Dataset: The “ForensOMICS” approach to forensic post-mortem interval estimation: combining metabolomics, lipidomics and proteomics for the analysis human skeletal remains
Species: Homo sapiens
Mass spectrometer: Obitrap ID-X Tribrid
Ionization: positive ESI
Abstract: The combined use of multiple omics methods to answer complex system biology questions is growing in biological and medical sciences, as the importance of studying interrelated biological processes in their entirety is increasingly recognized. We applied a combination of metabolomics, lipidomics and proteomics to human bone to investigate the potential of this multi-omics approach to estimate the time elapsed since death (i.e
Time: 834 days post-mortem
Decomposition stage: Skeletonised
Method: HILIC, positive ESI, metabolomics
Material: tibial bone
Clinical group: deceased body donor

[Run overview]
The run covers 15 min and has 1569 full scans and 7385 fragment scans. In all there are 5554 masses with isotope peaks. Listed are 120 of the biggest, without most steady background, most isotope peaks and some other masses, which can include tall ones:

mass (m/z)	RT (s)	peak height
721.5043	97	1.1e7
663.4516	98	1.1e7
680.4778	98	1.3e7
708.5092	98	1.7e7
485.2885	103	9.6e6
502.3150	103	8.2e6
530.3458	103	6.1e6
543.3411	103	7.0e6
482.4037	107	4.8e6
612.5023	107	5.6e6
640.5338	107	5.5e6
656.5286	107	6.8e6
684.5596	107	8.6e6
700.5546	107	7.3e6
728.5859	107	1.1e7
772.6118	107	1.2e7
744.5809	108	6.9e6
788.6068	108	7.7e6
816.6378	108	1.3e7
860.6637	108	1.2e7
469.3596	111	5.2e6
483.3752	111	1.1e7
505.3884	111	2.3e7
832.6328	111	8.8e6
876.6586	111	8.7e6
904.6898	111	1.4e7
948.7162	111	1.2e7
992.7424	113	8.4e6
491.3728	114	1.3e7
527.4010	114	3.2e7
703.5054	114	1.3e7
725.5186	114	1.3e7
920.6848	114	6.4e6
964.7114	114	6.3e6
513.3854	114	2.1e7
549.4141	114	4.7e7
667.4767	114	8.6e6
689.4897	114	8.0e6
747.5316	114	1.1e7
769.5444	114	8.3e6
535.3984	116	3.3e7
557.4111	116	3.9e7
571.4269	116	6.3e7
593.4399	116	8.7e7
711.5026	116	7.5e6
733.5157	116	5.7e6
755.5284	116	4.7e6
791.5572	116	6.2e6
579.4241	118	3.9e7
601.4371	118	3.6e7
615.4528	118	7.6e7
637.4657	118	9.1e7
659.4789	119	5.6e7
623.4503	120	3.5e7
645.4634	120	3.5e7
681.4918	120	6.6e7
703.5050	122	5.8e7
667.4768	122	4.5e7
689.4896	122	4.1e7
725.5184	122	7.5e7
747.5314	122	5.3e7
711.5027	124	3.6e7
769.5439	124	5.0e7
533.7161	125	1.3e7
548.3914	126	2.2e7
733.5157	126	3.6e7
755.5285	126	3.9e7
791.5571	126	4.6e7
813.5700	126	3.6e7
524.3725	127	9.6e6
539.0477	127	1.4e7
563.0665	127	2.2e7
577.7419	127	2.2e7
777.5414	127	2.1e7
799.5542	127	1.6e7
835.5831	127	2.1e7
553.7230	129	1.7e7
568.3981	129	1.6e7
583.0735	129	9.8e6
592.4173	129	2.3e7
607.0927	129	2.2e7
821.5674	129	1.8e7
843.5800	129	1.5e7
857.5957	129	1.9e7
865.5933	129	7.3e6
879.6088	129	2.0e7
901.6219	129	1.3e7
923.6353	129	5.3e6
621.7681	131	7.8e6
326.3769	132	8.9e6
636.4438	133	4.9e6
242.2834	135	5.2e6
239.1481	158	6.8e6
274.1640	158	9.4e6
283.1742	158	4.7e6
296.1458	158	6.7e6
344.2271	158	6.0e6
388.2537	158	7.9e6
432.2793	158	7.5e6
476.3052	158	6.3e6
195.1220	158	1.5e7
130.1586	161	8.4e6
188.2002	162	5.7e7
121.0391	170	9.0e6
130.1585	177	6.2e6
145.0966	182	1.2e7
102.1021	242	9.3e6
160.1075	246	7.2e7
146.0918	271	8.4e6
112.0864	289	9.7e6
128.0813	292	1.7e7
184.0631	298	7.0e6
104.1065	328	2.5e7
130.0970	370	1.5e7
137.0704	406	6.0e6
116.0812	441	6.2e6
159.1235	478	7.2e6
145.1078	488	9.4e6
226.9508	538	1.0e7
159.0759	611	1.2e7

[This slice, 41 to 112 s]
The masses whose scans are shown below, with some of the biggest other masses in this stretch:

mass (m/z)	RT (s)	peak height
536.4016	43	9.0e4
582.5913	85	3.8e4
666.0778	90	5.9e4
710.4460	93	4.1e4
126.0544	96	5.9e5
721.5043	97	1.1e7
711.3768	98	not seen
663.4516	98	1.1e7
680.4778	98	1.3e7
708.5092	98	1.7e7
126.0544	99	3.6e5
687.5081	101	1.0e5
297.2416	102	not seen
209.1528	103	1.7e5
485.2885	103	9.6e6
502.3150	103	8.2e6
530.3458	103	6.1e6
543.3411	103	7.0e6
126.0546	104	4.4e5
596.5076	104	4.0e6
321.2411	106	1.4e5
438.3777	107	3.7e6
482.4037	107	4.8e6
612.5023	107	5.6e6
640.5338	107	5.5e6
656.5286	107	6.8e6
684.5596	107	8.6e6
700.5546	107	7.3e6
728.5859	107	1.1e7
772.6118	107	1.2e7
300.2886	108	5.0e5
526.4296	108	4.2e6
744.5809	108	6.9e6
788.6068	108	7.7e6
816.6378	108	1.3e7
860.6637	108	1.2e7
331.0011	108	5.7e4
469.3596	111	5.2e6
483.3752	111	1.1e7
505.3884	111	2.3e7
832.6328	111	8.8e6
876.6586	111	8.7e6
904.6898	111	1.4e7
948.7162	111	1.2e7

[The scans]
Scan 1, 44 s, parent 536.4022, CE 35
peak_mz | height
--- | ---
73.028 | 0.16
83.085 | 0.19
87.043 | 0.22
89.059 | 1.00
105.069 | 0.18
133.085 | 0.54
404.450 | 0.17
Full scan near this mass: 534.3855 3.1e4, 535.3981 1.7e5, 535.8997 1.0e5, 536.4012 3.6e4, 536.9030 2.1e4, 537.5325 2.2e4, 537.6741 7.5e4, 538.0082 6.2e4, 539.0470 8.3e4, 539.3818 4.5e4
No annotation. The spectrum may be mixed.

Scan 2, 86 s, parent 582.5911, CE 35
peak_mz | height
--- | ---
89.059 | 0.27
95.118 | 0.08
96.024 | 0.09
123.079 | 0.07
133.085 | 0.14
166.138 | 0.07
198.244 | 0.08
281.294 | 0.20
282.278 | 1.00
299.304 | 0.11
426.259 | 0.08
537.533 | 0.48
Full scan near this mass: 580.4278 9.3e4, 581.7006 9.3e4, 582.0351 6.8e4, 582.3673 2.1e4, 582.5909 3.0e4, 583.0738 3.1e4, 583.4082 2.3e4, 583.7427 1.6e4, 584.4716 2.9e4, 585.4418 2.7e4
Tentative composition C36H76N3O2+. Estimated probability 0.58. The spectrum may be mixed.
Fragment ions: m/z 123.079 C8H11O+ | m/z 281.294 C18H37N2+ | m/z 282.278 C18H36NO+ | m/z 299.304 C18H39N2O+ | m/z 537.533 C34H69N2O2+
Candidates for C36H72N2O2 [M+NH4]+, with the chance of each: 0.16 N-[2-(hexadecanoylamino)ethyl]octadecanamide, CCCCCCCCCCCCCCCCCC(=O)NCCNC(=O)CCCCCCCCCCCCCCC | 0.84 something else

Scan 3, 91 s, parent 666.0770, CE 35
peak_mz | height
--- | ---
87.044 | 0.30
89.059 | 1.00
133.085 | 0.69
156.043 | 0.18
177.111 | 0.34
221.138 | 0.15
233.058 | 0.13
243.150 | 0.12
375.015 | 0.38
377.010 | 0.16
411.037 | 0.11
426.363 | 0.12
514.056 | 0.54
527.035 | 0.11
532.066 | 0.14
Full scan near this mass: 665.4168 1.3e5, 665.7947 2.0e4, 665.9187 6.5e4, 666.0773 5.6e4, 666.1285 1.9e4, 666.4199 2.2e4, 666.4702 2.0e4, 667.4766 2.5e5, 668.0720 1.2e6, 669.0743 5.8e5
Ranked ion formulas (unconfirmed): C21H34BrNO16P+ 0.08. The spectrum may be mixed.

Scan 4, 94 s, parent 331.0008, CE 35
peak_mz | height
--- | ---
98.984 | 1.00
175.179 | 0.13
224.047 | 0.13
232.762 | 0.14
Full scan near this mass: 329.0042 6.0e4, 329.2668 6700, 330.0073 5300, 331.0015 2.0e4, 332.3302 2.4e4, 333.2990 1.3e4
Likely inorganic or metal-containing ion. Estimated probability 0.65.

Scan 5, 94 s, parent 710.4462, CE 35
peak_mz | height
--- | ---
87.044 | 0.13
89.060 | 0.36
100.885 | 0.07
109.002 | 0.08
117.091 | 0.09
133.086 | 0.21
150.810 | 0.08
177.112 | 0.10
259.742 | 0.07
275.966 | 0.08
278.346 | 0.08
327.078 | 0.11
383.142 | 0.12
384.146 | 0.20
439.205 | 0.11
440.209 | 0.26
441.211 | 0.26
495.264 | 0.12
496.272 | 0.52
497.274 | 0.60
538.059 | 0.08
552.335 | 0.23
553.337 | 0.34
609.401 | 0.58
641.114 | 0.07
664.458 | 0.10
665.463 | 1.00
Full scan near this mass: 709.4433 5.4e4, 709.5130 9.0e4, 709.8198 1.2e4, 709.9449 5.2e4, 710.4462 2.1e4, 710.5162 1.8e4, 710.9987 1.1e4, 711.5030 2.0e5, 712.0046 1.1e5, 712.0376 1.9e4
Unknown. The spectrum may be mixed.

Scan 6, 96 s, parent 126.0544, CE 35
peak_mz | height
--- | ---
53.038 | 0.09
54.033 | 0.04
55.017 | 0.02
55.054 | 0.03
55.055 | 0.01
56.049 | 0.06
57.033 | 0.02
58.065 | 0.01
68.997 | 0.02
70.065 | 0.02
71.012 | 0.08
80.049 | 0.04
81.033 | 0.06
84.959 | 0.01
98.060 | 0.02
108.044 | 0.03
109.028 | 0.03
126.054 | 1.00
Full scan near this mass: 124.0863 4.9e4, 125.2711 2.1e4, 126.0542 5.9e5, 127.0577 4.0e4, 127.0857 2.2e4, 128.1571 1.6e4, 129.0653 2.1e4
Likely formula C6H7NO2 ([M+H]+, ion C6H8NO2+). Estimated probability 0.99.
Fragment ions: m/z 53.038 C4H5+ | m/z 54.033 C3H4N+ | m/z 55.017 C3H3O+ | m/z 55.054 C4H7+ | m/z 56.049 C3H6N+ | m/z 57.033 C3H5O+ | m/z 68.997 C3HO2+ | m/z 70.065 C4H8N+ | m/z 71.012 C3H3O2+ | m/z 80.049 C5H6N+ | m/z 81.033 C5H5O+ | m/z 98.060 C5H8NO+ | m/z 108.044 C6H6NO+ | m/z 109.028 C6H5O2+ | m/z 126.054 C6H8NO2+ (precursor)
Candidates for C6H7NO2 [M+H]+, with the chance of each: 0.06 2-methyl-4H-1,4-oxazepin-5-one, CC1=CNC(=O)C=CO1 | 0.04 Cc1occc(=O)c1N (in silico) | 0.03 Cc1c(N)occc1=O (in silico) | 0.87 something else

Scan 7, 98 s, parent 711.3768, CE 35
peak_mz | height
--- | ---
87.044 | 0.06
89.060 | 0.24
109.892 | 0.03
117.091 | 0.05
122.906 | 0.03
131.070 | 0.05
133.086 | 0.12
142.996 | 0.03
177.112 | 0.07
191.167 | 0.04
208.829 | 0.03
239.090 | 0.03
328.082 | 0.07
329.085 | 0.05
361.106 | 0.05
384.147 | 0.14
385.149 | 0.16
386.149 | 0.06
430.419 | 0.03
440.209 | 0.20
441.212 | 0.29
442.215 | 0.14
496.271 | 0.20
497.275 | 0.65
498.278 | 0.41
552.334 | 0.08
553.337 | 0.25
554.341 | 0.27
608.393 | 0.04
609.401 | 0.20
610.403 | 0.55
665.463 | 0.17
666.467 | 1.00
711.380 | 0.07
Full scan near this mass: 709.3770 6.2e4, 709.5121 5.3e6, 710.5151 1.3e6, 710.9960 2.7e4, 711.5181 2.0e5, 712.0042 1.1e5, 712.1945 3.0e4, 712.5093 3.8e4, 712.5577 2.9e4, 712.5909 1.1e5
Not annotated.

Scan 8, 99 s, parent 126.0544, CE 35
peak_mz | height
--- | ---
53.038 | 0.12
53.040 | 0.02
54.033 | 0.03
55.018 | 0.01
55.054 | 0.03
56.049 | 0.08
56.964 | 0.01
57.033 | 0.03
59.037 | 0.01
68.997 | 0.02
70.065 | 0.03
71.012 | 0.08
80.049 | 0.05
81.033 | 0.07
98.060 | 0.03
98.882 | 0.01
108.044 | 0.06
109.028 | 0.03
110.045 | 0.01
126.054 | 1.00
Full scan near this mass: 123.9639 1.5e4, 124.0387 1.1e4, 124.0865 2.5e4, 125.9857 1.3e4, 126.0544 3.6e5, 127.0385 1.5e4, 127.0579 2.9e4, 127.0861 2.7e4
Likely formula C6H7NO2 ([M+H]+, ion C6H8NO2+). Estimated probability 0.99.
Fragment ions: m/z 53.038 C4H5+ | m/z 54.033 C3H4N+ | m/z 55.018 C3H3O+ | m/z 55.054 C4H7+ | m/z 56.049 C3H6N+ | m/z 57.033 C3H5O+ | m/z 68.997 C3HO2+ | m/z 70.065 C4H8N+ | m/z 71.012 C3H3O2+ | m/z 80.049 C5H6N+ | m/z 81.033 C5H5O+ | m/z 98.060 C5H8NO+ | m/z 108.044 C6H6NO+ | m/z 109.028 C6H5O2+ | m/z 126.054 C6H8NO2+ (precursor)
Candidates for C6H7NO2 [M+H]+, with the chance of each: 0.06 2-methyl-4H-1,4-oxazepin-5-one, CC1=CNC(=O)C=CO1 | 0.04 Cc1occc(=O)c1N (in silico) | 0.03 Cc1c(N)occc1=O (in silico) | 0.87 something else

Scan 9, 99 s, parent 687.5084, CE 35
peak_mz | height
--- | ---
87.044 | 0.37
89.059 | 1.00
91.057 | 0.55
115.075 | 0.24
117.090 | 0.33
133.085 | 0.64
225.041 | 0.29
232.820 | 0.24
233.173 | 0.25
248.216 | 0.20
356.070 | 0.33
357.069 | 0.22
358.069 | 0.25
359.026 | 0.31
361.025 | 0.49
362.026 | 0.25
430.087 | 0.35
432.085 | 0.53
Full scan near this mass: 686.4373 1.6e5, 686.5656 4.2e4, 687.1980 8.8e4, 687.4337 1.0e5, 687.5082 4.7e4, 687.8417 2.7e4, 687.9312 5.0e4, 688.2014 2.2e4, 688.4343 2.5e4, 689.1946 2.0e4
Unassigned. The spectrum may be mixed.

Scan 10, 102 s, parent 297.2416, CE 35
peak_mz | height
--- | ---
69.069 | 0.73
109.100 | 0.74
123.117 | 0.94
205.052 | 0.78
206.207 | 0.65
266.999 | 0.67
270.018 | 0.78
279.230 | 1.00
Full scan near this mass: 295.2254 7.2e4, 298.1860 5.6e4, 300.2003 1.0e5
Composition C18H33O3+; not identified further. Estimated probability 0.94.
Fragment ions: m/z 69.069 C5H9+ | m/z 109.100 C8H13+ | m/z 123.117 C9H15+ | m/z 279.230 C18H31O2+

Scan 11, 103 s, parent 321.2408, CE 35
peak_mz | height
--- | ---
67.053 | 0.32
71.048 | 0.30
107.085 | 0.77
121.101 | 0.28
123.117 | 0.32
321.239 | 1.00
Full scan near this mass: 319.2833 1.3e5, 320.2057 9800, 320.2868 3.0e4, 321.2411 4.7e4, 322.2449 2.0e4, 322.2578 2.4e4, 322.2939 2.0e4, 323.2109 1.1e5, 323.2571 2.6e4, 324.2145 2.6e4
Composition C20H33O3+; not identified further. Estimated probability 1.00. Likely class: Prenol lipids.
Fragment ions: m/z 67.053 C5H7+ | m/z 71.048 C4H7O+ | m/z 107.085 C8H11+ | m/z 121.101 C9H13+ | m/z 123.117 C9H15+ | m/z 321.239 C20H33O3+ (precursor)

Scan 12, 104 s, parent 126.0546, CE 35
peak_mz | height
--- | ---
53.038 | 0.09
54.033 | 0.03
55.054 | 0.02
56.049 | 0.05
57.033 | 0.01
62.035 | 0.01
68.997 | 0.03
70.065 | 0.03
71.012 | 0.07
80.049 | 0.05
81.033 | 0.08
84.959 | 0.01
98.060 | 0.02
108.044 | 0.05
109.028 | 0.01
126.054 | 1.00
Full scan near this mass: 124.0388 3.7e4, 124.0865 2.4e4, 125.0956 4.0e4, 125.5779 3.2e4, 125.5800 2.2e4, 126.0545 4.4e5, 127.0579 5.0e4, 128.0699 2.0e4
Likely formula C6H7NO2 ([M+H]+, ion C6H8NO2+). Estimated probability 0.99.
Fragment ions: m/z 53.038 C4H5+ | m/z 54.033 C3H4N+ | m/z 55.054 C4H7+ | m/z 56.049 C3H6N+ | m/z 57.033 C3H5O+ | m/z 68.997 C3HO2+ | m/z 70.065 C4H8N+ | m/z 71.012 C3H3O2+ | m/z 80.049 C5H6N+ | m/z 81.033 C5H5O+ | m/z 98.060 C5H8NO+ | m/z 108.044 C6H6NO+ | m/z 109.028 C6H5O2+ | m/z 126.054 C6H8NO2+ (precursor)
Candidates for C6H7NO2 [M+H]+, with the chance of each: 0.06 2-methyl-4H-1,4-oxazepin-5-one, CC1=CNC(=O)C=CO1 | 0.04 Cc1occc(=O)c1N (in silico) | 0.03 Cc1c(N)occc1=O (in silico) | 0.87 something else

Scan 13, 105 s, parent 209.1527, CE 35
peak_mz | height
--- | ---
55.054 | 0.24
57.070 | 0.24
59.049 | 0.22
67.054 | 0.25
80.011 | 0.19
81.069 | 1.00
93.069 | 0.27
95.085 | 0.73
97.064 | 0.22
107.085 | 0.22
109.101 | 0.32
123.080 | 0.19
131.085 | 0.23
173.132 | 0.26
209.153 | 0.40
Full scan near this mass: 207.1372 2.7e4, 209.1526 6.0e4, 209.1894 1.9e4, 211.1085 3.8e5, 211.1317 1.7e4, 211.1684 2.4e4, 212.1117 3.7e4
Composition C13H21O2+; not identified further. Estimated probability 1.00.
Fragment ions: m/z 55.054 C4H7+ | m/z 57.070 C4H9+ | m/z 59.049 C3H7O+ | m/z 67.054 C5H7+ | m/z 81.069 C6H9+ | m/z 93.069 C7H9+ | m/z 95.085 C7H11+ | m/z 97.064 C6H9O+ | m/z 107.085 C8H11+ | m/z 109.101 C8H13+ | m/z 123.080 C8H11O+ | m/z 131.085 C10H11+ | m/z 173.132 C13H17+ | m/z 209.153 C13H21O2+ (precursor)

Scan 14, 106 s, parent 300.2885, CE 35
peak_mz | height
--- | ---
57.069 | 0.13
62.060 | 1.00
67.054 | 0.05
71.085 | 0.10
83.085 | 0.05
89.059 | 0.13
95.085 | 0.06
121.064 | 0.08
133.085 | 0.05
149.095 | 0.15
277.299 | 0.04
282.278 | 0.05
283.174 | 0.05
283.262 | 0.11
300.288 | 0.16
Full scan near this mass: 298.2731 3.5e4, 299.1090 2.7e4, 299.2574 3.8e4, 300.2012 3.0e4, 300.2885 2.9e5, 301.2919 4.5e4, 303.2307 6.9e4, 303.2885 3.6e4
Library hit: Palmitoylethanolamide; C18H37NO2; [M+H]+; CCCCCCCCCCCCCCCC(=O)NCCO. Branching and double-bond position are not determined by this spectrum. Compound class: Organic acids and derivatives / Carboximidic acids and derivatives.
Fragment ions: m/z 57.069 C4H9+ | m/z 62.060 C2H8NO+ | m/z 67.054 C5H7+ | m/z 71.085 C5H11+ | m/z 83.085 C6H11+ | m/z 95.085 C7H11+ | m/z 282.278 C18H36NO+ | m/z 283.262 C18H35O2+ | m/z 300.288 C18H38NO2+ (precursor)

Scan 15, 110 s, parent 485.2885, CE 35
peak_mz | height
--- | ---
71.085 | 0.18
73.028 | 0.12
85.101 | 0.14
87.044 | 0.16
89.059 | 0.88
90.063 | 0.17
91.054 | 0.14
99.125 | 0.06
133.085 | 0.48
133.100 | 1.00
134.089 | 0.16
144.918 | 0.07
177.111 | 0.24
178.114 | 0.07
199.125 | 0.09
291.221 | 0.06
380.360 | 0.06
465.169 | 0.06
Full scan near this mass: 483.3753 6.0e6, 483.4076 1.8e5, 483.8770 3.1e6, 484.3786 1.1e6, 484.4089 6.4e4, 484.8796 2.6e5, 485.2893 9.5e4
Tentatively CCCc1ccc(C2OC(C(O)CO)C3OC(c4ccc(CCC)cc4)OC(CCC)C3O2)cc1 (C29H40O6, [M+H]+). Estimated probability 0.65. Likely class: Benzene and substituted derivatives. The spectrum may be mixed.
Fragment ions: m/z 71.085 C5H11+ | m/z 73.028 C3H5O2+ | m/z 85.101 C6H13+ | m/z 87.044 C4H7O2+ | m/z 91.054 C7H7+ | m/z 133.100 C10H13+
Candidates for C29H40O6 [M+H]+, with the chance of each: 0.65 CCCc1ccc(C2OC(C(O)CO)C3OC(c4ccc(CCC)cc4)OC(CCC)C3O2)cc1 | 0.35 something else

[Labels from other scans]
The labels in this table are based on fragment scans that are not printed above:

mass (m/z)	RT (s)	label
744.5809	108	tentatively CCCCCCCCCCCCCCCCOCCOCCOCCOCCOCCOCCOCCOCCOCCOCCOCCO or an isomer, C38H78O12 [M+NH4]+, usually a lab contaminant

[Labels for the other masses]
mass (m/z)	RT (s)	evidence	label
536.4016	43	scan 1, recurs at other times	unknown (perhaps background, or a peak's tail)
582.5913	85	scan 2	tentatively C36H76N3O2+ (the spectrum may be mixed)
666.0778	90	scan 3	unknown
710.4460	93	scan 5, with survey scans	probably an isotope peak of 709.9449
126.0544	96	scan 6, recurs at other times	probably C6H7NO2 [M+H]+ (perhaps background, or a peak's tail)
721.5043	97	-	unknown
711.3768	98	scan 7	unknown
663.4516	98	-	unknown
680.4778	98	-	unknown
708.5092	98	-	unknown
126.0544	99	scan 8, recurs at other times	probably C6H7NO2 [M+H]+ (perhaps background, or a peak's tail)
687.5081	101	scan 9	unknown
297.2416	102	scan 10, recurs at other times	C18H33O3+ (not in the survey scan, so doubtful) (perhaps background, or a peak's tail)
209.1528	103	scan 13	C13H21O2+
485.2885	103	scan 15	tentatively CCCc1ccc(C2OC(C(O)CO)C3OC(c4ccc(CCC)cc4)OC(CCC)C3O2)cc1, C29H40O6 [M+H]+ (the spectrum may be mixed)
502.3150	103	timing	probably [M+NH4]+ of the molecule that gives 485.2885 (C29H40O6)
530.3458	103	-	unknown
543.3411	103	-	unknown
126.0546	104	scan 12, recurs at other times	probably C6H7NO2 [M+H]+ (perhaps background, or a peak's tail)
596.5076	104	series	likely an ethoxylated polymer, one of a series with steps of C2H4O
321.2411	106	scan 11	C20H33O3+
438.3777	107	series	likely an ethoxylated polymer, one of a series with steps of C2H4O
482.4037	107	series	likely an ethoxylated polymer, one of a series with steps of C2H4O
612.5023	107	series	likely an ethoxylated polymer, one of a series with steps of C2H4O
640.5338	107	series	likely an ethoxylated polymer, one of a series with steps of C2H4O
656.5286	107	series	likely an ethoxylated polymer, one of a series with steps of C2H4O
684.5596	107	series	likely an ethoxylated polymer, one of a series with steps of C2H4O
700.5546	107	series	likely an ethoxylated polymer, one of a series with steps of C2H4O
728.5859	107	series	likely an ethoxylated polymer, one of a series with steps of C2H4O
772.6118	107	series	likely an ethoxylated polymer, one of a series with steps of C2H4O
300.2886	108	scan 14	putatively Palmitoylethanolamide or an isomer, C18H37NO2 [M+H]+
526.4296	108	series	likely an ethoxylated polymer, one of a series with steps of C2H4O
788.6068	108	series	likely an ethoxylated polymer, one of a series with steps of C2H4O
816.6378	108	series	likely an ethoxylated polymer, one of a series with steps of C2H4O
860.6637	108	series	likely an ethoxylated polymer, one of a series with steps of C2H4O
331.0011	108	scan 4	probably an inorganic or metal-containing ion
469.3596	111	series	likely an ethoxylated polymer, one of a series with steps of C2H4O
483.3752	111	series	likely an ethoxylated polymer, one of a series with steps of C2H4O
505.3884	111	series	likely an ethoxylated polymer, one of a series with steps of C2H4O
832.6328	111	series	likely an ethoxylated polymer, one of a series with steps of C2H4O
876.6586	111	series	likely an ethoxylated polymer, one of a series with steps of C2H4O
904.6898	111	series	likely an ethoxylated polymer, one of a series with steps of C2H4O
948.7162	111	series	likely an ethoxylated polymer, one of a series with steps of C2H4O

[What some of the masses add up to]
- At 103 s, 2 masses probably come from one molecule, tentatively CCCc1ccc(C2OC(C(O)CO)C3OC(c4ccc(CCC)cc4)OC(CCC)C3O2)cc1 (C29H40O6): 485.2885 [M+H]+ and 502.3150 [M+NH4]+.